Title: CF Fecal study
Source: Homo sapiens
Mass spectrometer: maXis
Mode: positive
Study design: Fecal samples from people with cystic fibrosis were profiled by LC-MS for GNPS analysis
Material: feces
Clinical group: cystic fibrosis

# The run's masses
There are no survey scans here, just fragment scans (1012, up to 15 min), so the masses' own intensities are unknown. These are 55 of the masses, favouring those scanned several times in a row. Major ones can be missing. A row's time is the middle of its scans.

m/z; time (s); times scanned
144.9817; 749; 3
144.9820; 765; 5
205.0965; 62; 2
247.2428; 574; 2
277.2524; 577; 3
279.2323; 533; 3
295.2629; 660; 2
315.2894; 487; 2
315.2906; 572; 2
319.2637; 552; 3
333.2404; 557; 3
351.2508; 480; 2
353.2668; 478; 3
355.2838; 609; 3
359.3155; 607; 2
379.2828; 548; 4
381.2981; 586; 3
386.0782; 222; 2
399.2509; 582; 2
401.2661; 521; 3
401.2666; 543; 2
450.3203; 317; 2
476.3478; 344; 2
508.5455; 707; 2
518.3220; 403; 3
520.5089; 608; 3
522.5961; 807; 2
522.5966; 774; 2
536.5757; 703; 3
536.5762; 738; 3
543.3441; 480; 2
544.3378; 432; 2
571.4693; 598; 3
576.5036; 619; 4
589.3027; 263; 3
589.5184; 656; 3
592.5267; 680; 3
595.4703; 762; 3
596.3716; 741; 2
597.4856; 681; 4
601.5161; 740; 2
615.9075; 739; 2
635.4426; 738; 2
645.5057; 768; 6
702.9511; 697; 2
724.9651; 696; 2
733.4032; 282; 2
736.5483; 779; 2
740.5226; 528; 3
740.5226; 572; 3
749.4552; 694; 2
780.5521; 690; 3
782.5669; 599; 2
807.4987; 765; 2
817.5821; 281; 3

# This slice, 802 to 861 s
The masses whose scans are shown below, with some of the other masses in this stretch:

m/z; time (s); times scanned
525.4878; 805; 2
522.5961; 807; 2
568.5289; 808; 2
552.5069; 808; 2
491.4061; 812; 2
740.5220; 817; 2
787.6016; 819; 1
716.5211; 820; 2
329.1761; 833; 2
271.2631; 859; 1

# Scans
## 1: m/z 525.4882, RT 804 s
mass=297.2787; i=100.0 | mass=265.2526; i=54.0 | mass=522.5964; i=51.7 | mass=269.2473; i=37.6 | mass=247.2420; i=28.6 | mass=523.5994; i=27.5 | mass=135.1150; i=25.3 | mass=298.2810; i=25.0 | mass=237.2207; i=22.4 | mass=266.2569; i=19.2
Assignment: Ion formula C33H65O4+; adduct and structure open. (p = 0.99).
Assigned peaks:
m/z 237.2207 C16H29O+
m/z 247.2420 C18H31+
m/z 265.2526 C18H33O+
m/z 269.2473 C17H33O2+
m/z 297.2787 C19H37O2+

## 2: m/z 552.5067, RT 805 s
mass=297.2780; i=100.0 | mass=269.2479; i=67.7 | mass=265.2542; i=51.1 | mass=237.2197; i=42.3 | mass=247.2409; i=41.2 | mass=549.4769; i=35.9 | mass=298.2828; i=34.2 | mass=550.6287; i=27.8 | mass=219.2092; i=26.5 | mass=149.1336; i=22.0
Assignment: Not annotated.

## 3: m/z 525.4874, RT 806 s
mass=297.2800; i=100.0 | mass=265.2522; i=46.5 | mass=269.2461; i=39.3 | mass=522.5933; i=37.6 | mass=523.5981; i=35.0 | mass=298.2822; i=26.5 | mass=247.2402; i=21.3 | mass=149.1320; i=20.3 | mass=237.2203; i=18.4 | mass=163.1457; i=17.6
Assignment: Low-mass fragments fit 149.1320 C11H17+.

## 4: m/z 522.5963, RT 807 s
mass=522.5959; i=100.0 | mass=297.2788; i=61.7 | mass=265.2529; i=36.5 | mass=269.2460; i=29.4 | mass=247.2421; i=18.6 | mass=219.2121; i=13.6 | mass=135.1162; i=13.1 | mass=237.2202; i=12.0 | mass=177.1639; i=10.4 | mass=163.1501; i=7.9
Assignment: Best ion formula, uncertain: C36H76N+. A better scan would help confirm this.

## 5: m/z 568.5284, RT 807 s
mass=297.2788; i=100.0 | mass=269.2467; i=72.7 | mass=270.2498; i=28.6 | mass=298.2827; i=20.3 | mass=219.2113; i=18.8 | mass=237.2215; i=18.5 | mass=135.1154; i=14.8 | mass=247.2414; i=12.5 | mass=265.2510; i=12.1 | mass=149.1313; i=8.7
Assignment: Tentatively 7-[(Z)-heptadec-10-enoyl]oxyoctadecanoic acid, CCCCCCC=CCCCCCCCCC(=O)OC(CCCCCCCCCCC)CCCCCC(=O)O or a related isomer (C35H66O4, [M+NH4]+). (p = 0.51).
Assigned peaks:
m/z 149.1313 C11H17+
m/z 219.2113 C16H27+
m/z 237.2215 C16H29O+
m/z 247.2414 C18H31+
m/z 265.2510 C18H33O+
m/z 269.2467 C17H33O2+
m/z 297.2788 C19H37O2+

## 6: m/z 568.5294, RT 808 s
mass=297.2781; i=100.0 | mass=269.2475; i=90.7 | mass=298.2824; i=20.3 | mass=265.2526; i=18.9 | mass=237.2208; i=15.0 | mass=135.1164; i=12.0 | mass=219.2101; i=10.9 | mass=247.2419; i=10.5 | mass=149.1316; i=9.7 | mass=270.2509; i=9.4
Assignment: Tentatively 7-[(Z)-heptadec-10-enoyl]oxyoctadecanoic acid, CCCCCCC=CCCCCCCCCC(=O)OC(CCCCCCCCCCC)CCCCCC(=O)O or a related isomer (C35H66O4, [M+NH4]+). (p = 0.52).
Assigned peaks:
m/z 135.1164 C10H15+
m/z 149.1316 C11H17+
m/z 219.2101 C16H27+
m/z 237.2208 C16H29O+
m/z 247.2419 C18H31+
m/z 265.2526 C18H33O+
m/z 269.2475 C17H33O2+
m/z 297.2781 C19H37O2+

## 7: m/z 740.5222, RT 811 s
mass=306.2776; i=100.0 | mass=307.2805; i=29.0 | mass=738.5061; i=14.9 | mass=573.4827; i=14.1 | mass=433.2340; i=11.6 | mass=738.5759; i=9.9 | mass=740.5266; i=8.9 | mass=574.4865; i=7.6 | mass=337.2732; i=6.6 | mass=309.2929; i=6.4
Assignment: Tentatively LNAPE 18:2/N-18:2, CCCCCC=CCC=CCCCCCCCC(=O)NCCOP(=O)(O)OCC(O)COC(=O)CCCCCCCC=CCC=CCCCCC or a related isomer (C41H74NO8P, [M+H]+). (p = 0.52).
Possible structures for C41H74NO8P [M+H]+ (probability):
LNAPE 18:2/N-18:2, CCCCCC=CCC=CCCCCCCCC(=O)NCCOP(=O)(O)OCC(O)COC(=O)CCCCCCCC=CCC=CCCCCC 33%
other 67%
Assigned peaks:
m/z 306.2776 C20H36NO+
m/z 337.2732 C21H37O3+
m/z 433.2340 C21H38O7P+
m/z 740.5266 precursor

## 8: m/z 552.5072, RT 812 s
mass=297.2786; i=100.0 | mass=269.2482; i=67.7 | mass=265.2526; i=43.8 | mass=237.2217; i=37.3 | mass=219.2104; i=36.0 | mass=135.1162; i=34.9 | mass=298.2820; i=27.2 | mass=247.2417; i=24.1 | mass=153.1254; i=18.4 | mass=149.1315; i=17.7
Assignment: Low-mass fragments fit 149.1315 C11H17+, 135.1162 C10H15+.

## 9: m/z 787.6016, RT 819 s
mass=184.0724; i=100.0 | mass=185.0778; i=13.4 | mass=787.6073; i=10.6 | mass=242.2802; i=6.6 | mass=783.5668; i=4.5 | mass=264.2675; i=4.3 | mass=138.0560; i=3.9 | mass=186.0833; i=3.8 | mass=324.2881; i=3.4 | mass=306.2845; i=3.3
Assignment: Best ion formula, uncertain: C44H85NO8P+. (p = 0.88) Class: Glycerophospholipids. What was isolated is the M+1 isotope of that ion.

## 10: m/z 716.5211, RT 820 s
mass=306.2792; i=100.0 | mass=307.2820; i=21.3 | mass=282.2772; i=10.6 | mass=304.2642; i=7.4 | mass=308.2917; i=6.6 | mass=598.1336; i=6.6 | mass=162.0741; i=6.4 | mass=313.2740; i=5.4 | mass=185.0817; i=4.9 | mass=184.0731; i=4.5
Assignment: Tentatively LNAPE 16:0/N-18:2, CCCCCC=CCC=CCCCCCCCC(=O)NCCOP(=O)(O)OCC(O)COC(=O)CCCCCCCCCCCCCCC or a related isomer (C39H74NO8P, [M+H]+). (p = 0.68). Class: Glycerophospholipids.
Assigned peaks:
m/z 184.0731 C5H15NO4P+
m/z 282.2772 C18H36NO+
m/z 304.2642 C20H34NO+
m/z 306.2792 C20H36NO+
m/z 313.2740 C19H37O3+

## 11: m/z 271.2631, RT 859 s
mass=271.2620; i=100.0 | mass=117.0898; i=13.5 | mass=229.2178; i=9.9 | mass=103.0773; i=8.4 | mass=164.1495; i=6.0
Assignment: C17H35O2+; most likely C17H34O2 as [M+H]+. No structure assigned.

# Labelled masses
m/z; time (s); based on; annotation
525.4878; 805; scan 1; C33H65O4+
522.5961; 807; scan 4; tentatively C36H76N+
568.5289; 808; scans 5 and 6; tentatively 7-[(Z)-heptadec-10-enoyl]oxyoctadecanoic acid or an isomer, C35H66O4 [M+NH4]+
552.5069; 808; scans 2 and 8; not assigned
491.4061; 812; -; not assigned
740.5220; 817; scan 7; tentatively LNAPE 18:2/N-18:2 or an isomer, C41H74NO8P [M+H]+
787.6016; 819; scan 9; perhaps an isotope peak of C44H85NO8P+
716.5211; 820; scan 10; tentatively LNAPE 16:0/N-18:2 or an isomer, C39H74NO8P [M+H]+
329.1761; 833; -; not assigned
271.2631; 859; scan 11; probably C17H34O2 [M+H]+